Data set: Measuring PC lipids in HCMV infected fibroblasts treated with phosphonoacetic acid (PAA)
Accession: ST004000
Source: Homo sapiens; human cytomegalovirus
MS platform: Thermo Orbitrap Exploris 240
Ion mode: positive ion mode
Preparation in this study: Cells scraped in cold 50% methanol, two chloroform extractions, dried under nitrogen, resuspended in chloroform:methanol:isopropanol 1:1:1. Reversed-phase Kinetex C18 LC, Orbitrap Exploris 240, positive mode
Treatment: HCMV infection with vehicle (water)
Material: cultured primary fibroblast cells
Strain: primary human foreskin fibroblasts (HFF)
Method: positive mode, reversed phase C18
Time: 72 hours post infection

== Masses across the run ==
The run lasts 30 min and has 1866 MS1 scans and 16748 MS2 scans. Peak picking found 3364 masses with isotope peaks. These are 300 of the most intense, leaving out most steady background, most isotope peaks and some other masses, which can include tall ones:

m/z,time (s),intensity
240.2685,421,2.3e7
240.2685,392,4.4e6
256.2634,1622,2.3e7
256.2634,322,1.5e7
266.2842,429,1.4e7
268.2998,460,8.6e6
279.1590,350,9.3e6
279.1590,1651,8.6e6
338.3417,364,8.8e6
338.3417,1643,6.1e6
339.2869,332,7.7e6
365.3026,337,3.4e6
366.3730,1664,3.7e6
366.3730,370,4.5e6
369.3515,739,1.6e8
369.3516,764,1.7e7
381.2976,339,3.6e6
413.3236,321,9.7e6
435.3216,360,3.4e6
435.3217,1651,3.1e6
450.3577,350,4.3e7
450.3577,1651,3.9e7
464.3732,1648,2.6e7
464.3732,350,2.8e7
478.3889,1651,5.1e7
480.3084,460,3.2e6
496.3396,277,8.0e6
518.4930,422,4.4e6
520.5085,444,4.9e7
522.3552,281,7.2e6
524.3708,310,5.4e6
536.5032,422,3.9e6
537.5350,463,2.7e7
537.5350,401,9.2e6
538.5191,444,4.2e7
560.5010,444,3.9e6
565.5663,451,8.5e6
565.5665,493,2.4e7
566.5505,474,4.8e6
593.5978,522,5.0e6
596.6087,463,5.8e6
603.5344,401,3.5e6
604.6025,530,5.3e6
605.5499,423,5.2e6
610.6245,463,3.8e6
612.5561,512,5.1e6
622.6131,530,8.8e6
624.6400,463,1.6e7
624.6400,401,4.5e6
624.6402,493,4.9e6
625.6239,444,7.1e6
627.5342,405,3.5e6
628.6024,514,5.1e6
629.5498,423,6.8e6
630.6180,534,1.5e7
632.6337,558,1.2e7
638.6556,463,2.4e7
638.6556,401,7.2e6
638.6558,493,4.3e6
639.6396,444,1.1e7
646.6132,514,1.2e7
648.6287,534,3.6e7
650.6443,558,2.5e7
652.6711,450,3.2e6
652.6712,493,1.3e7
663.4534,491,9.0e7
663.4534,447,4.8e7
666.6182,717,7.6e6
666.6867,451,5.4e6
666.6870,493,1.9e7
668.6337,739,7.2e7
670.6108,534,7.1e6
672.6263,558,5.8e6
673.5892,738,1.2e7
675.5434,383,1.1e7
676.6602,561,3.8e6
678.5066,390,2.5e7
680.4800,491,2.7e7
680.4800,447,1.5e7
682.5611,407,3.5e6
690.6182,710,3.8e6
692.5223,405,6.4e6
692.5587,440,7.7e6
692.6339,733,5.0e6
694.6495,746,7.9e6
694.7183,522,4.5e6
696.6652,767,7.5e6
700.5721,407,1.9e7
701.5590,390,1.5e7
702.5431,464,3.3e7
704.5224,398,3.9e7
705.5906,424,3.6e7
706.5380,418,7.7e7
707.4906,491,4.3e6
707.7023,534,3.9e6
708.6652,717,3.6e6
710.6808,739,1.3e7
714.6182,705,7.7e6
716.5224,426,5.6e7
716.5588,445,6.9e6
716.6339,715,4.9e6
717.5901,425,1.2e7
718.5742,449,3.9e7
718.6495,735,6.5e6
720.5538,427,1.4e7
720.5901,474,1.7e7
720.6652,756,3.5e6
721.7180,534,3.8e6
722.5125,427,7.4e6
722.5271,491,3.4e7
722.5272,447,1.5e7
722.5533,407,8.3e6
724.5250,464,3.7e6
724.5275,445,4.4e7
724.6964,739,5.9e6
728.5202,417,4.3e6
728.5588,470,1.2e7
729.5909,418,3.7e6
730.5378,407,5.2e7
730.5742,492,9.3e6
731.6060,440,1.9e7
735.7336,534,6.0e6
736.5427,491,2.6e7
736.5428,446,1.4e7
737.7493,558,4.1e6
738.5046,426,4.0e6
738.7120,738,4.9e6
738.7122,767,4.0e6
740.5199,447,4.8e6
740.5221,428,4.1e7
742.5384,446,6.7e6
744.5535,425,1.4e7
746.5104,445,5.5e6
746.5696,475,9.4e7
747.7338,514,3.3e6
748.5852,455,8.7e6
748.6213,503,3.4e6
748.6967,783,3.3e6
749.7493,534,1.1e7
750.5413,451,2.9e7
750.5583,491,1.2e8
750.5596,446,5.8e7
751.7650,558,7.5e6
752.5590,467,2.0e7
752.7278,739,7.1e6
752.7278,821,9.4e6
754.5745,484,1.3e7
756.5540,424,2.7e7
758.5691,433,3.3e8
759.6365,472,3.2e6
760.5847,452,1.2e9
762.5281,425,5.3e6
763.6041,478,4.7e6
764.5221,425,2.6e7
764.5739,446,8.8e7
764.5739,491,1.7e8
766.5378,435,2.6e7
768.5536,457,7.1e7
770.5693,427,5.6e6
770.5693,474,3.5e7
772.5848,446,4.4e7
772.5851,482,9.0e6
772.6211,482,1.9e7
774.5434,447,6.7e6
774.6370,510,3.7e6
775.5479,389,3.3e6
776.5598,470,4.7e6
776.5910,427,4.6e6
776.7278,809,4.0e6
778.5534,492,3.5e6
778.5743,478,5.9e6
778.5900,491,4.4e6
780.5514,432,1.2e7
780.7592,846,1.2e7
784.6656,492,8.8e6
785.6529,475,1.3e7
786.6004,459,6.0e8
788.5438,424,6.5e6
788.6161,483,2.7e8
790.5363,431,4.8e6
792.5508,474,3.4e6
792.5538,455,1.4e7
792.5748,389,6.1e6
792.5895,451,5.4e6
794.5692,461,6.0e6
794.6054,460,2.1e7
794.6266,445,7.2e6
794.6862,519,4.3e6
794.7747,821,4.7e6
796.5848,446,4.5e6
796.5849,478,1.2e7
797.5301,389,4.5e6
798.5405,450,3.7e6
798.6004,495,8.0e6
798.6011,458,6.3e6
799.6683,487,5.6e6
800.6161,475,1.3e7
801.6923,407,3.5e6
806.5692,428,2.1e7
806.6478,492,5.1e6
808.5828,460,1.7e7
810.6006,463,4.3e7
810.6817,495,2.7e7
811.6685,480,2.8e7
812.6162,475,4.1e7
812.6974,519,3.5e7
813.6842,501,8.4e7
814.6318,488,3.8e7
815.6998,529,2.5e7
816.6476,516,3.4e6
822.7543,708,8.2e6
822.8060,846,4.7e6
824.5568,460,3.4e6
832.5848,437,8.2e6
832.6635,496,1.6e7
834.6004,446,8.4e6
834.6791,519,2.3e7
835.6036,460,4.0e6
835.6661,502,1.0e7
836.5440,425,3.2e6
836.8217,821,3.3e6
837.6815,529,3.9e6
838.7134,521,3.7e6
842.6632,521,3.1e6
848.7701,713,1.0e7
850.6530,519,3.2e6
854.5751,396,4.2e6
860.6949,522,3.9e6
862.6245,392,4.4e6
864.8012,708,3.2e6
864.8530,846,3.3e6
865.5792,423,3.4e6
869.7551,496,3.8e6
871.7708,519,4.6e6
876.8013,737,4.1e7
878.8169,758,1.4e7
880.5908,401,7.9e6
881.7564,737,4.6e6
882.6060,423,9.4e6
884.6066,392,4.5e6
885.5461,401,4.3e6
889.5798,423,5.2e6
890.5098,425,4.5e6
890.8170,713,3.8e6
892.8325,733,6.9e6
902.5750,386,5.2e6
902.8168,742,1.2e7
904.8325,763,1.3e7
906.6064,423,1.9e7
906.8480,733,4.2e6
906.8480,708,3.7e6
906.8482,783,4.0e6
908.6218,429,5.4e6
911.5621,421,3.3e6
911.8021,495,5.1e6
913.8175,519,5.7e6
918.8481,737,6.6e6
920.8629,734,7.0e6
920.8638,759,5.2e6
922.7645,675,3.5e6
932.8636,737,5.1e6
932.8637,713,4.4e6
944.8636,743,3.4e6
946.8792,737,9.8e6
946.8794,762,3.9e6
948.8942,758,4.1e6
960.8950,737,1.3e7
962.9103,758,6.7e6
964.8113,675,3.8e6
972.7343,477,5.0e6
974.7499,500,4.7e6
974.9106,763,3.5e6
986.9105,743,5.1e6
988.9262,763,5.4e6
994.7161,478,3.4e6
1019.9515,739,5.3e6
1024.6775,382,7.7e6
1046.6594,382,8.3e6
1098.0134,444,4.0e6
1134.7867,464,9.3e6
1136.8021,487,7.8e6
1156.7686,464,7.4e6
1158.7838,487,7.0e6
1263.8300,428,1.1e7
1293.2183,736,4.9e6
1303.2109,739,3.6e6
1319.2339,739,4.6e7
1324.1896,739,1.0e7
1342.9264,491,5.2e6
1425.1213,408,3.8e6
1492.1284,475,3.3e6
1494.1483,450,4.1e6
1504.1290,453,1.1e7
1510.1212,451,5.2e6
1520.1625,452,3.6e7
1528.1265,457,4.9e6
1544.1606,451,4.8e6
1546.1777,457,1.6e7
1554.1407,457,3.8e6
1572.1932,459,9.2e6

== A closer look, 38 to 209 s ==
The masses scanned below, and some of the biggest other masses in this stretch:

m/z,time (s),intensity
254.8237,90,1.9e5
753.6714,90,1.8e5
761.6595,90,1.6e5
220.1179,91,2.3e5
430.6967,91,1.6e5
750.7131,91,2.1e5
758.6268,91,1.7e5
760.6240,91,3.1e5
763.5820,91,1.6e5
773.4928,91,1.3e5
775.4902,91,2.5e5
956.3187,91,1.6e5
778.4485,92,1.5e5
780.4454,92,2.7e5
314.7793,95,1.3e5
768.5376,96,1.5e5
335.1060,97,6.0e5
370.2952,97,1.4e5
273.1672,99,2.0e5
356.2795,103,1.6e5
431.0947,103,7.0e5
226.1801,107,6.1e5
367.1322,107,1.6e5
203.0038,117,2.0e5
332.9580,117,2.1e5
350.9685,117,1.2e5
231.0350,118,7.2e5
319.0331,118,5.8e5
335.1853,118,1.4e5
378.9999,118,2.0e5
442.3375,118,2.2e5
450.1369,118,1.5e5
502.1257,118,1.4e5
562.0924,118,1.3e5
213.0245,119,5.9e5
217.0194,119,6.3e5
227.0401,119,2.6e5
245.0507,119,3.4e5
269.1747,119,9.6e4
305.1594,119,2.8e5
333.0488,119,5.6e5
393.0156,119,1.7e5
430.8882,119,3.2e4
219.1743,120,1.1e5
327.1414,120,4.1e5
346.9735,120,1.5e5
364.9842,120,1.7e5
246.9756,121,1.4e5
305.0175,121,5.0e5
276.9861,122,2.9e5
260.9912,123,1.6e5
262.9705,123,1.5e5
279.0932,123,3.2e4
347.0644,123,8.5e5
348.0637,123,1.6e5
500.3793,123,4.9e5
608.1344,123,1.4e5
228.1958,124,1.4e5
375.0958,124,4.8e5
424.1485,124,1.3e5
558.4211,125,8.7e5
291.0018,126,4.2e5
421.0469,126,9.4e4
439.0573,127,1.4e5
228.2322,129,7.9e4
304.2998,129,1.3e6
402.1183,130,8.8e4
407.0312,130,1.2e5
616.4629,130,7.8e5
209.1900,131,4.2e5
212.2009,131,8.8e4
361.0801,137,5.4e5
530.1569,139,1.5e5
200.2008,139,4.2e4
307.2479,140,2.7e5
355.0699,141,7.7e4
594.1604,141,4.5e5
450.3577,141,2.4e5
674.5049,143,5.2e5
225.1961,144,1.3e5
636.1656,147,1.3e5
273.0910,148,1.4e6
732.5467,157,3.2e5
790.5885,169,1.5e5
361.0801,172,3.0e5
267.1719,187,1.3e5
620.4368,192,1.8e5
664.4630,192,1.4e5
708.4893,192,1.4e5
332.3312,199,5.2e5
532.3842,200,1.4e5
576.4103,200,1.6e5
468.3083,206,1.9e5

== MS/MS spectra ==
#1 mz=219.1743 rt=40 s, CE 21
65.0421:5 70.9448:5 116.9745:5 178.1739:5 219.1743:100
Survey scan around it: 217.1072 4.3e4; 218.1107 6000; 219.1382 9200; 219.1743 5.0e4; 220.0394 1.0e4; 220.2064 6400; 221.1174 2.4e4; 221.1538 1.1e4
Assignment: The ion is C15H23O+. A better scan would help confirm this.

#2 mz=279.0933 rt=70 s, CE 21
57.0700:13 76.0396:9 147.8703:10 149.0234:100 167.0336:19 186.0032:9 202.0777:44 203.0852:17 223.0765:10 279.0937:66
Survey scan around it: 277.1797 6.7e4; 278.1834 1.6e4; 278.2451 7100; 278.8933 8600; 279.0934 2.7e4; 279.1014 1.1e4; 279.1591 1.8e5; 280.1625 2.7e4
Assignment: Not annotated. The spectrum may be mixed.

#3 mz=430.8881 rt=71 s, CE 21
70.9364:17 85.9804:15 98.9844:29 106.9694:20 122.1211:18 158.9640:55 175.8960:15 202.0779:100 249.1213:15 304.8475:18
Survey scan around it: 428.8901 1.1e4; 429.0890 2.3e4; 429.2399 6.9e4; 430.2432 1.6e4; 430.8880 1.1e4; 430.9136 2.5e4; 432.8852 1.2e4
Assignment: Likely inorganic or metal-containing ion. A better scan would help confirm this. The spectrum may be mixed.

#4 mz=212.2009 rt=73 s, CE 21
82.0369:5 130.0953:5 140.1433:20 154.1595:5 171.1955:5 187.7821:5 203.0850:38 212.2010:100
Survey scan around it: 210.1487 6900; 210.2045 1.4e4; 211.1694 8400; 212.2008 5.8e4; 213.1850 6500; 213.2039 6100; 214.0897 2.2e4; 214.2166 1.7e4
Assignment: The ion is C13H26NO+. A better scan would help confirm this.

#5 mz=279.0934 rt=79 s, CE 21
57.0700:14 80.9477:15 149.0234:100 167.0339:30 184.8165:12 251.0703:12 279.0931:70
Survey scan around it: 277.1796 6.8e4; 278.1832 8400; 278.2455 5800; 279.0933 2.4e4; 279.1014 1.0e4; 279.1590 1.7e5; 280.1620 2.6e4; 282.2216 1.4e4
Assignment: Ion formula probably C18H16OP+. The call may need more than this one scan. Much of the strong signal is not assigned to this ion. The spectrum may be mixed.

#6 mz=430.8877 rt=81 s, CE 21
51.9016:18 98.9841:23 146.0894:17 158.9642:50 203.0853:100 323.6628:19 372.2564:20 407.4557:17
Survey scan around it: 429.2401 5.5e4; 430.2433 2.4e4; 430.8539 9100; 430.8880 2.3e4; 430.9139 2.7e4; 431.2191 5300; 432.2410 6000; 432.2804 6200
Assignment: Likely inorganic or metal-containing ion. A better scan would help confirm this. The spectrum may be mixed.

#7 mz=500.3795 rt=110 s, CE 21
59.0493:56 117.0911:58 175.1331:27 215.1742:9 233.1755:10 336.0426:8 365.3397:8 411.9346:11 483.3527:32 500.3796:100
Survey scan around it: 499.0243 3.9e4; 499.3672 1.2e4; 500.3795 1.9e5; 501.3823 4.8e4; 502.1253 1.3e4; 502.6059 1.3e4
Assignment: [M+NH4]+ of C24H50O9: PPG (8), CC(O)COC(C)COC(C)COC(C)COC(C)COC(C)COC(C)COC(C)CO.
Fragment ions:
- 500.3796 precursor
- 483.3527 C24H51O9+ loss of NH3
- 233.1755 C12H25O4+
- 175.1331 C9H19O3+
- 117.0911 C6H13O2+
- 59.0493 C3H7O+
Ranked candidates for C24H50O9 [M+NH4]+:
- PPG (8), CC(O)COC(C)COC(C)COC(C)COC(C)COC(C)COC(C)COC(C)CO: 0.91
- not listed: 0.09

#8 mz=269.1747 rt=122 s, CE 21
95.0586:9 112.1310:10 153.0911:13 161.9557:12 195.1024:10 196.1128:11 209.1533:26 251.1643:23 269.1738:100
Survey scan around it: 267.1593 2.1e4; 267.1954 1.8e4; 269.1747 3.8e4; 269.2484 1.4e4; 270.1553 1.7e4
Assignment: The ion is C15H25O4+.
Fragment ions:
- 269.1738 precursor
- 251.1643 C15H23O3+ loss of H2O
- 209.1533 C13H21O2+ loss of C2H4O2
- 195.1024 C11H15O3+ loss of C4H10O
- 153.0911 C9H13O2+
Ranked candidates for C15H24O4 [M+H]+:
- 1-(5-oxo-2H-furan-3-yl)nonyl acetate, CCCCCCCCC(OC(C)=O)C1=CC(=O)OC1: 0.12
- CC1CCC2C(C)COC3OC4(C)CCC1C32OO4: 0.03
- not listed: 0.85

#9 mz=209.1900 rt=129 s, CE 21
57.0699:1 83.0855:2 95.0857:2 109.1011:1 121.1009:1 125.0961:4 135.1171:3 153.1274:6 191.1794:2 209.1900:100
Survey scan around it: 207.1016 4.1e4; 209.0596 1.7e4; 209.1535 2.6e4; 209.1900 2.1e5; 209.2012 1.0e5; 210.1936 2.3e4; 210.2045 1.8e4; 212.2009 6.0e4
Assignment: The ion is C14H25O+.
Fragment ions:
- 209.1900 precursor
- 191.1794 C14H23+ loss of H2O
- 153.1274 C10H17O+ loss of C4H8
- 135.1171 C10H15+ loss of C4H10O
- 125.0961 C8H13O+ loss of C6H12
- 121.1009 C9H13+ loss of C5H12O
- 109.1011 C8H13+
- 95.0857 C7H11+
- 83.0855 C6H11+
- 57.0699 C4H9+

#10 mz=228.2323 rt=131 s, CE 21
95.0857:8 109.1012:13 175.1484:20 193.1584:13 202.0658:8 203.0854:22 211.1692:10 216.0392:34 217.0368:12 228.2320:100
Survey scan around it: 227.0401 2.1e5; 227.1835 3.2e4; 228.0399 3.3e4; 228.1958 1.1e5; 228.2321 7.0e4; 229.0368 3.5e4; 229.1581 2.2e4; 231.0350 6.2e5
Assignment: Ion formula probably C14H30NO+. The call may need more than this one scan. The spectrum may be mixed.

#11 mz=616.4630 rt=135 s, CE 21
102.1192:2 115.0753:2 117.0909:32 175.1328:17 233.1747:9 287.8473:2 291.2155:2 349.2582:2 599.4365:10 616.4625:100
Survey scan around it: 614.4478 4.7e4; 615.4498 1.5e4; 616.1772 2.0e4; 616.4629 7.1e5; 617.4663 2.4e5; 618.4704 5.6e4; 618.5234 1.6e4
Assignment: [M+NH4]+ of C30H62O11: PPG (10), CC(O)COC(C)COC(C)COC(C)COC(C)COC(C)COC(C)COC(C)COC(C)COC(C)CO, or an isomer much like it.
Fragment ions:
- 616.4625 precursor
- 599.4365 C30H63O11+ loss of NH3
- 233.1747 C12H25O4+
- 175.1328 C9H19O3+
- 117.0909 C6H13O2+
- 115.0753 C6H11O2+
Ranked candidates for C30H62O11 [M+NH4]+:
- PPG (10), CC(O)COC(C)COC(C)COC(C)COC(C)COC(C)COC(C)COC(C)COC(C)COC(C)CO: 0.46
- CC(O)COC(C)COC(C)COC(C)COC(C)COCC(C)OCC(C)OCC(C)OCC(C)OCC(C)O: 0.10
- not listed: 0.44

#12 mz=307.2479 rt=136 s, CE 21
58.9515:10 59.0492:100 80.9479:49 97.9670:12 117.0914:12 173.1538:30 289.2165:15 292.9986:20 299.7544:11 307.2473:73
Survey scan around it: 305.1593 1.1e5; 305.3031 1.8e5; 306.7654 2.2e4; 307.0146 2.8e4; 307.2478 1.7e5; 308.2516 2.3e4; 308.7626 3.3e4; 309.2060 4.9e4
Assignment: Ion C16H35O5+, likely [M+H]+ of C16H34O5; structure open. Likely class: Organooxygen compounds.
Fragment ions:
- 307.2473 precursor
- 173.1538 C10H21O2+
- 117.0914 C6H13O2+
- 59.0492 C3H7O+
Ranked candidates for C16H34O5 [M+H]+:
- 3-[3-[3-(3-butoxypropoxy)propoxy]propoxy]propan-1-ol, CCCCOCCCOCCCOCCCOCCCO: 0.34
- CCCCOCC(C)OCC(C)OCC(C)OCC(C)O: 0.25
- 2-[2-[2-(2-butoxypropoxy)propoxy]propoxy]propan-1-ol, CCCCOC(C)COC(C)COC(C)COC(C)CO: 0.06
- not listed: 0.35

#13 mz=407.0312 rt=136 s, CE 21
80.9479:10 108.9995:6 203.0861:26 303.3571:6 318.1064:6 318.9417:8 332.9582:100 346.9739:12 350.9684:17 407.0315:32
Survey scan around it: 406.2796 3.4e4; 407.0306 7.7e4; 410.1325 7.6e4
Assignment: Likely inorganic or metal-containing ion.

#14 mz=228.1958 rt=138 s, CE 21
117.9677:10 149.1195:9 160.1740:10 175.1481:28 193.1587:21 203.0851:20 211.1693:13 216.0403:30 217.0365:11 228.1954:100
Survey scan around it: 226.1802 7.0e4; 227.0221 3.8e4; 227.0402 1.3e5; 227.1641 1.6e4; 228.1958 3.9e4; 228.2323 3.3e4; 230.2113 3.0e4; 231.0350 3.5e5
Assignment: Ion formula probably C13H26NO2+.

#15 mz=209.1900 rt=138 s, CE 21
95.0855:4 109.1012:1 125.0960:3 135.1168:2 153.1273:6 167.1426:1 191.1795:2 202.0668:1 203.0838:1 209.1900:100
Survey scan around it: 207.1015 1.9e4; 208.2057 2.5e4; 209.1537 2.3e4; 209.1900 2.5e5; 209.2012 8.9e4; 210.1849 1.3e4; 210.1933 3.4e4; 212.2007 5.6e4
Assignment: The ion is C14H25O+.
Fragment ions:
- 209.1900 precursor
- 191.1795 C14H23+ loss of H2O
- 167.1426 C11H19O+ loss of C3H6
- 153.1273 C10H17O+ loss of C4H8
- 135.1168 C10H15+ loss of C4H10O
- 125.0960 C8H13O+ loss of C6H12
- 109.1012 C8H13+
- 95.0855 C7H11+

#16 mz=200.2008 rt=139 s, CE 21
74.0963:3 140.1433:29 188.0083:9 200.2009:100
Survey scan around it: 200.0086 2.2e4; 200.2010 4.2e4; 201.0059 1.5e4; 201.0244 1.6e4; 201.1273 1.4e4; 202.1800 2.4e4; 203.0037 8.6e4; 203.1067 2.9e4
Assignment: The ion is C12H26NO+.
Fragment ions:
- 200.2009 precursor
- 140.1433 C9H18N+ loss of C3H8O
- 74.0963 C4H12N+

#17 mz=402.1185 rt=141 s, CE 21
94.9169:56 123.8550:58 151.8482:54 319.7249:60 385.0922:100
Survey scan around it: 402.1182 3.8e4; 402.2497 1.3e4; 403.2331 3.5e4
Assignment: Ion formula probably C20H20NO8+. A better scan would help confirm this. Much of the strong signal is not assigned to this ion.

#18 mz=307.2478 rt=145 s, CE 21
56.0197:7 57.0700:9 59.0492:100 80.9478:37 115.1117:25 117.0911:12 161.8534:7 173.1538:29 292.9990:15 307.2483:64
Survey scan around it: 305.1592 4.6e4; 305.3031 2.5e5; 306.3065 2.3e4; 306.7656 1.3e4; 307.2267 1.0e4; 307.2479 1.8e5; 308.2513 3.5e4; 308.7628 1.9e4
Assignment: Ion C16H35O5+, likely [M+H]+ of C16H34O5; structure open. Likely class: Organooxygen compounds.
Fragment ions:
- 307.2483 precursor
- 173.1538 C10H21O2+
- 117.0911 C6H13O2+
- 115.1117 C7H15O+
- 59.0492 C3H7O+
- 57.0700 C4H9+
Ranked candidates for C16H34O5 [M+H]+:
- 3-[3-[3-(3-butoxypropoxy)propoxy]propoxy]propan-1-ol, CCCCOCCCOCCCOCCCOCCCO: 0.34
- CCCCOCC(C)OCC(C)OCC(C)OCC(C)O: 0.25
- 2-[2-[2-(2-butoxypropoxy)propoxy]propoxy]propan-1-ol, CCCCOC(C)COC(C)COC(C)COC(C)CO: 0.06
- not listed: 0.35

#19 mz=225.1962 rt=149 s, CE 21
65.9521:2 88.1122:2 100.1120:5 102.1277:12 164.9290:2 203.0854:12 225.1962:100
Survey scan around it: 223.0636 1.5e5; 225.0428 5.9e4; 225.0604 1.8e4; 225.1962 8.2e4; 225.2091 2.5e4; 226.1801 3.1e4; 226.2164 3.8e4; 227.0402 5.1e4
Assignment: Ion formula probably C13H25N2O+. The spectrum may be mixed.
Fragment ions:
- 225.1962 precursor
- 102.1277 C6H16N+
- 100.1120 C6H14N+
- 88.1122 C5H14N+
Ranked candidates for C13H24N2O [M+H]+:
- Dicyclohexylurea, O=C(NC1CCCCC1)NC1CCCCC1: 0.20
- not listed: 0.80

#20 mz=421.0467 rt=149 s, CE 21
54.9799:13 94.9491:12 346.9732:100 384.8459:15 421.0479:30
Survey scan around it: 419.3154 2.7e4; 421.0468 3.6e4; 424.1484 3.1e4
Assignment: Likely inorganic or metal-containing ion.

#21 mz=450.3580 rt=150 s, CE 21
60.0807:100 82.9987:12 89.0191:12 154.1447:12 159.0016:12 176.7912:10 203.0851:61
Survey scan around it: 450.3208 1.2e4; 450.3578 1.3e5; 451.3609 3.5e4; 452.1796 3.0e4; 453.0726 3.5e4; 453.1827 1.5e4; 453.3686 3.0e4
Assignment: Ion formula probably C27H48NO4+. A better scan would help confirm this.

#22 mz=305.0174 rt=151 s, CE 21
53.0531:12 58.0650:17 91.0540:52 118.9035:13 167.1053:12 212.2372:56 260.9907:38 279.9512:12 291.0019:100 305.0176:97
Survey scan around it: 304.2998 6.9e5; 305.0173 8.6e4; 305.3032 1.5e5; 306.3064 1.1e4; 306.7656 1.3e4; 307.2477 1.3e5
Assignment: Not annotated. The spectrum may be mixed.

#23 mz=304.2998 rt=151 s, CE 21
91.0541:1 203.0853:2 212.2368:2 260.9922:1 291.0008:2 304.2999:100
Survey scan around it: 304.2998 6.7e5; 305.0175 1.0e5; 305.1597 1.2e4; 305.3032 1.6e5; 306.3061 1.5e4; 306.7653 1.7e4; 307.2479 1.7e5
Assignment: Likely Benzododecinium, CCCCCCCCCCCC[N+](C)(C)Cc1ccccc1 or a close isomer (C21H38N, [M]+).

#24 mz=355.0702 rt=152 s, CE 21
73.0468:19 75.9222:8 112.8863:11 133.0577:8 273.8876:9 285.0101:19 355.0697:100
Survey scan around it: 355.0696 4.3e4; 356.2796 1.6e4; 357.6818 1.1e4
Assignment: Likely siloxane background ion. A better scan would help confirm this.

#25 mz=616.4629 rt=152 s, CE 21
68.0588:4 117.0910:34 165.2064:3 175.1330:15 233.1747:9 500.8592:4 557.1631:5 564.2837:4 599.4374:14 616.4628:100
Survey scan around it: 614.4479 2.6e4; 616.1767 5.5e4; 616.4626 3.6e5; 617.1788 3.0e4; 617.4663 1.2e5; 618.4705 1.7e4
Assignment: Likely PPG (10), CC(O)COC(C)COC(C)COC(C)COC(C)COC(C)COC(C)COC(C)COC(C)COC(C)CO or a close isomer (C30H62O11, [M+NH4]+).
Fragment ions:
- 616.4628 precursor
- 599.4374 C30H63O11+ loss of NH3
- 233.1747 C12H25O4+
- 175.1330 C9H19O3+
- 117.0910 C6H13O2+
Ranked candidates for C30H62O11 [M+NH4]+:
- PPG (10), CC(O)COC(C)COC(C)COC(C)COC(C)COC(C)COC(C)COC(C)COC(C)COC(C)CO: 0.46
- not listed: 0.54

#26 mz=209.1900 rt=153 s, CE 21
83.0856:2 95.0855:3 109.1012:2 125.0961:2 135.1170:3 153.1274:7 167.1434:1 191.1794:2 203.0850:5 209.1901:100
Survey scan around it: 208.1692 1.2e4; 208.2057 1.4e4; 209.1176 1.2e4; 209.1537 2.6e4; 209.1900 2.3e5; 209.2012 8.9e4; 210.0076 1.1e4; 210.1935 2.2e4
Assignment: Ion C14H25O+, likely [M+H]+ of C14H24O; structure open.
Fragment ions:
- 209.1901 precursor
- 191.1794 C14H23+ loss of H2O
- 167.1434 C11H19O+ loss of C3H6
- 153.1274 C10H17O+ loss of C4H8
- 135.1170 C10H15+ loss of C4H10O
- 125.0961 C8H13O+ loss of C6H12
- 109.1012 C8H13+
- 95.0855 C7H11+
- 83.0856 C6H11+
Ranked candidates for C14H26O2 [M+H-H2O]+:
- 2,4,7,9-Tetramethyl-5-decyne-4,7-diol, CC(C)CC(C)(O)C#CC(C)(O)CC(C)C: 0.11
- not listed: 0.89

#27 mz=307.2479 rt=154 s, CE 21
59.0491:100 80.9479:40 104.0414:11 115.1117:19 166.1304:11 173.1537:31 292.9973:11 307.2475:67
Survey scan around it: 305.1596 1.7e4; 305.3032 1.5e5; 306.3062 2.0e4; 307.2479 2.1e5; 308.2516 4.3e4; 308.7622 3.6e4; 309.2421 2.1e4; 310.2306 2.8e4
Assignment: Ion C16H35O5+, likely [M+H]+ of C16H34O5; structure open.
Fragment ions:
- 307.2475 precursor
- 173.1537 C10H21O2+
- 115.1117 C7H15O+
- 59.0491 C3H7O+
Ranked candidates for C16H34O5 [M+H]+:
- 3-[3-[3-(3-butoxypropoxy)propoxy]propoxy]propan-1-ol, CCCCOCCCOCCCOCCCOCCCO: 0.34
- CCCCOCC(C)OCC(C)OCC(C)OCC(C)O: 0.25
- 2-[2-[2-(2-butoxypropoxy)propoxy]propoxy]propan-1-ol, CCCCOC(C)COC(C)COC(C)COC(C)CO: 0.06
- not listed: 0.35

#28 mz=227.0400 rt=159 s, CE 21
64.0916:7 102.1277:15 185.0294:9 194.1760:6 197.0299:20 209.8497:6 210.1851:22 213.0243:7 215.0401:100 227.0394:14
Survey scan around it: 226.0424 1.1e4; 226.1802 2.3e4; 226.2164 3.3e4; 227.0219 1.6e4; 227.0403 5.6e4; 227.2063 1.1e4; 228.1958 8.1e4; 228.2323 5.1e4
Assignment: Mass differences fit CH2O to 197.0299.

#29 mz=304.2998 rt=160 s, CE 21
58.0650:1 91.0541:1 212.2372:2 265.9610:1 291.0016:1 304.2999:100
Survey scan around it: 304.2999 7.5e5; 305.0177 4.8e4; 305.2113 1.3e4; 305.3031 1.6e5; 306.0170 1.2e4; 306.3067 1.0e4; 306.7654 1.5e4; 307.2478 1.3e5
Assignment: The ion is C21H38N+.
Fragment ions:
- 304.2999 precursor
- 212.2372 C14H30N+ loss of C7H8
- 91.0541 C7H7+
- 58.0650 C3H8N+

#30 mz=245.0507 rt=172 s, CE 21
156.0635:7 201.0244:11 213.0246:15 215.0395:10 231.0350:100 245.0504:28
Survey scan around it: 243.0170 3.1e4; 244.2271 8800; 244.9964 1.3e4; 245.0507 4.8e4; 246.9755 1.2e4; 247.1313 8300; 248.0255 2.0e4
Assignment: Tentative formulas, best first: C10H14ClN2OS+, score 0.23. Mass differences fit CH4O to 213.0246.

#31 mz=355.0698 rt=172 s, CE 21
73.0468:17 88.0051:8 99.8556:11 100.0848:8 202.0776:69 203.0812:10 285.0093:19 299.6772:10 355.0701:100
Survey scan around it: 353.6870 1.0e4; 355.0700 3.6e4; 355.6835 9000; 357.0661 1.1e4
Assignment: Likely siloxane background ion. A better scan would help confirm this.

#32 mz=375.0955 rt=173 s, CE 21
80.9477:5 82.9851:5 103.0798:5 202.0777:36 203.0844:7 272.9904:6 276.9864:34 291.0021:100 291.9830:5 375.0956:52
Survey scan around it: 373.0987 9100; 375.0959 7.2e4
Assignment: Tentative formulas, best first: C20H24BrO2+, score 0.38.

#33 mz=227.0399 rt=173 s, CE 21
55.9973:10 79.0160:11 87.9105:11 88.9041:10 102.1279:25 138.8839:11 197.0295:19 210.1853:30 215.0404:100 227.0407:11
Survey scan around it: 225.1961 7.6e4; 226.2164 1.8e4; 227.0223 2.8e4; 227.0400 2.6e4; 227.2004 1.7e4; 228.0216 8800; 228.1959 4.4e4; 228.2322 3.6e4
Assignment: No confident match or formula. The spectrum may be mixed.

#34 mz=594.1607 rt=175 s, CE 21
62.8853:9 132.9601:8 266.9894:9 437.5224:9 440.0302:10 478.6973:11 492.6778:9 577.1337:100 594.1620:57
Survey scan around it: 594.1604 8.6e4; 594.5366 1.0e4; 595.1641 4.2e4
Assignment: Ion formula probably C30H28NO12+. A better scan would help confirm this.
Fragment ions:
- 594.1620 precursor
- 577.1337 C30H25O12+ loss of NH3

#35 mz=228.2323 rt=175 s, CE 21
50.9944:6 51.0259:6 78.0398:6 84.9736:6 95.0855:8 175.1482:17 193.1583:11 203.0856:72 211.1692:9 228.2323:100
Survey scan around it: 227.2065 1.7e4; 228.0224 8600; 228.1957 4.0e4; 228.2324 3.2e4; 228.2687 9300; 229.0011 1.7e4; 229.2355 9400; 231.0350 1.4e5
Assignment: Ion formula probably C14H30NO+. A better scan would help confirm this. The spectrum may be mixed.

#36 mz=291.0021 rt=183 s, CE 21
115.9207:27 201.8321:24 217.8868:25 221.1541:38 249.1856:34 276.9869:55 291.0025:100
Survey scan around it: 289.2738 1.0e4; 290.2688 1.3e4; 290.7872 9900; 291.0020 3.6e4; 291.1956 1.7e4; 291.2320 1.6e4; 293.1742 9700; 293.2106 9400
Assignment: Likely inorganic or metal-containing ion. The spectrum may be mixed.

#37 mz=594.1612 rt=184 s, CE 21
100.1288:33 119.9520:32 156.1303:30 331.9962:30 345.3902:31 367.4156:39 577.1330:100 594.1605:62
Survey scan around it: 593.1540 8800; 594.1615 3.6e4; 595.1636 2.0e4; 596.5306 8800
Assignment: Ion formula probably C30H28NO12+. A better scan would help confirm this.

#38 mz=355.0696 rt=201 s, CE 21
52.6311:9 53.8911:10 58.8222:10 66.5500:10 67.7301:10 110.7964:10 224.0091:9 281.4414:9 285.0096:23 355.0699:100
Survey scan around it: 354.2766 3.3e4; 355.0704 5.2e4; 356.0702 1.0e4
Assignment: Likely siloxane background ion. A better scan would help confirm this.

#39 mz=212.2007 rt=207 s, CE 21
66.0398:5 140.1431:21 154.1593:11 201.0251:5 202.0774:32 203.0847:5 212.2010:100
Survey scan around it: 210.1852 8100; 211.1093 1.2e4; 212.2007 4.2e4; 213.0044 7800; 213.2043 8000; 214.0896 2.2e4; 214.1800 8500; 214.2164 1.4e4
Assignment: Ion formula probably C13H26NO+.

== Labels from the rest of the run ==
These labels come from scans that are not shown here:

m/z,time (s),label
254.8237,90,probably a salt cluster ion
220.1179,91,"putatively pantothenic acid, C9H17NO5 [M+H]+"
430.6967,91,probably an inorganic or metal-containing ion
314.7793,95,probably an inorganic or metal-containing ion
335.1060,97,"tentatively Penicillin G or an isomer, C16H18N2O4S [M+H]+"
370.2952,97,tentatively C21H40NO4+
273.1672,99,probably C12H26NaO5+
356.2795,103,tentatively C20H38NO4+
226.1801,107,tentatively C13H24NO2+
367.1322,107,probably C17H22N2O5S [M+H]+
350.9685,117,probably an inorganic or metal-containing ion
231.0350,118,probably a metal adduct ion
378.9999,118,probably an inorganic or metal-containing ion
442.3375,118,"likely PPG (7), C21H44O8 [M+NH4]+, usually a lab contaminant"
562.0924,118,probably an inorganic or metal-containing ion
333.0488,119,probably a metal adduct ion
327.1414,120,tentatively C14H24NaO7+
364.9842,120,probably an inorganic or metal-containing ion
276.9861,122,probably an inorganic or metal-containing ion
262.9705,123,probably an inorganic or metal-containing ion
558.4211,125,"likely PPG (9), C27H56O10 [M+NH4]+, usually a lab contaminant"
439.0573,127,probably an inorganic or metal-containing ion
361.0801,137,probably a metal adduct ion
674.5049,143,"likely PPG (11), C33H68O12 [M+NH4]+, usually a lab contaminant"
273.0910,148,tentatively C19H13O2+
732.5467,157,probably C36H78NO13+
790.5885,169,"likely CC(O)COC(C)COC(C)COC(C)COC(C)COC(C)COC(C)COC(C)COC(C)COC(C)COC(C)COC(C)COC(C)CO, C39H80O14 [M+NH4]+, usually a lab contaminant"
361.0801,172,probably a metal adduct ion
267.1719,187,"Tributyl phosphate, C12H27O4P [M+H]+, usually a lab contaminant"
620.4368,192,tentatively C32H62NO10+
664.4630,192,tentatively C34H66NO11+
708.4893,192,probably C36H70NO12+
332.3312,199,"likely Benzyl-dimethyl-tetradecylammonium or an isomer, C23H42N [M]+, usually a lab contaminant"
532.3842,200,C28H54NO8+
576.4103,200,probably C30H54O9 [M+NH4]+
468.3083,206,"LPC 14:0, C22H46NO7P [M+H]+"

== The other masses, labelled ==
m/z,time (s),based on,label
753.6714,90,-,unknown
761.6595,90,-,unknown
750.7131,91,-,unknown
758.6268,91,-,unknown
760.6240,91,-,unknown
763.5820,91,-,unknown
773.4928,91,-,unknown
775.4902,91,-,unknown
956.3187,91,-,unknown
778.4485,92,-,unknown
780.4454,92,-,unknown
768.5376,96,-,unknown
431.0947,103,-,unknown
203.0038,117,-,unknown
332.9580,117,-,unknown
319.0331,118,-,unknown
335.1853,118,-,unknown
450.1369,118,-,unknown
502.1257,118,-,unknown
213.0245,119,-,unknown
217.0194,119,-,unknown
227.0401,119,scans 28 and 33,unknown
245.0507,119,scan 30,unknown
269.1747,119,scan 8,C15H25O4+
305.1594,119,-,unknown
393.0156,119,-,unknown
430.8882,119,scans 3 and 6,probably an inorganic or metal-containing ion
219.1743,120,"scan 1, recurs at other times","probably C15H23O+ (perhaps background, or a peak's tail)"
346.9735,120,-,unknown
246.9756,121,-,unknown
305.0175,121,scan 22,unknown
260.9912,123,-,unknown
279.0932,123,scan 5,tentatively C18H16OP+ (the spectrum may be mixed)
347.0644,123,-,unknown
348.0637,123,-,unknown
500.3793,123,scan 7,"PPG (8), C24H50O9 [M+NH4]+, usually a lab contaminant"
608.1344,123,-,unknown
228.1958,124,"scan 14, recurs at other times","tentatively C13H26NO2+ (perhaps background, or a peak's tail)"
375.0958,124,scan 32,unknown
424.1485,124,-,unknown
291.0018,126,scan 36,probably an inorganic or metal-containing ion
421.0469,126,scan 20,probably an inorganic or metal-containing ion
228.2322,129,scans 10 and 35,tentatively C14H30NO+ (the spectrum may be mixed)
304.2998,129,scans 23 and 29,"likely Benzododecinium or an isomer, C21H38N [M]+, usually a lab contaminant"
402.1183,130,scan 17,tentatively C20H20NO8+ (the spectrum may be mixed)
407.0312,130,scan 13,probably an inorganic or metal-containing ion
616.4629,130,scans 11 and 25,"PPG (10) or an isomer, C30H62O11 [M+NH4]+, usually a lab contaminant"
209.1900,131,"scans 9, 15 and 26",probably C14H24O [M+H]+
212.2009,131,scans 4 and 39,probably C13H26NO+
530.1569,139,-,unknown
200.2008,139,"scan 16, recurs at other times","C12H26NO+ (perhaps background, or a peak's tail)"
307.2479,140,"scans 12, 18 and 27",probably C16H34O5 [M+H]+
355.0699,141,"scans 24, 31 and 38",probably a siloxane background ion
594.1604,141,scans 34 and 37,tentatively C30H28NO12+
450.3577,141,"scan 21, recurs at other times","tentatively C27H48NO4+ (perhaps background, or a peak's tail)"
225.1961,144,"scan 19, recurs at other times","tentatively C13H25N2O+ (the spectrum may be mixed) (perhaps background, or a peak's tail)"
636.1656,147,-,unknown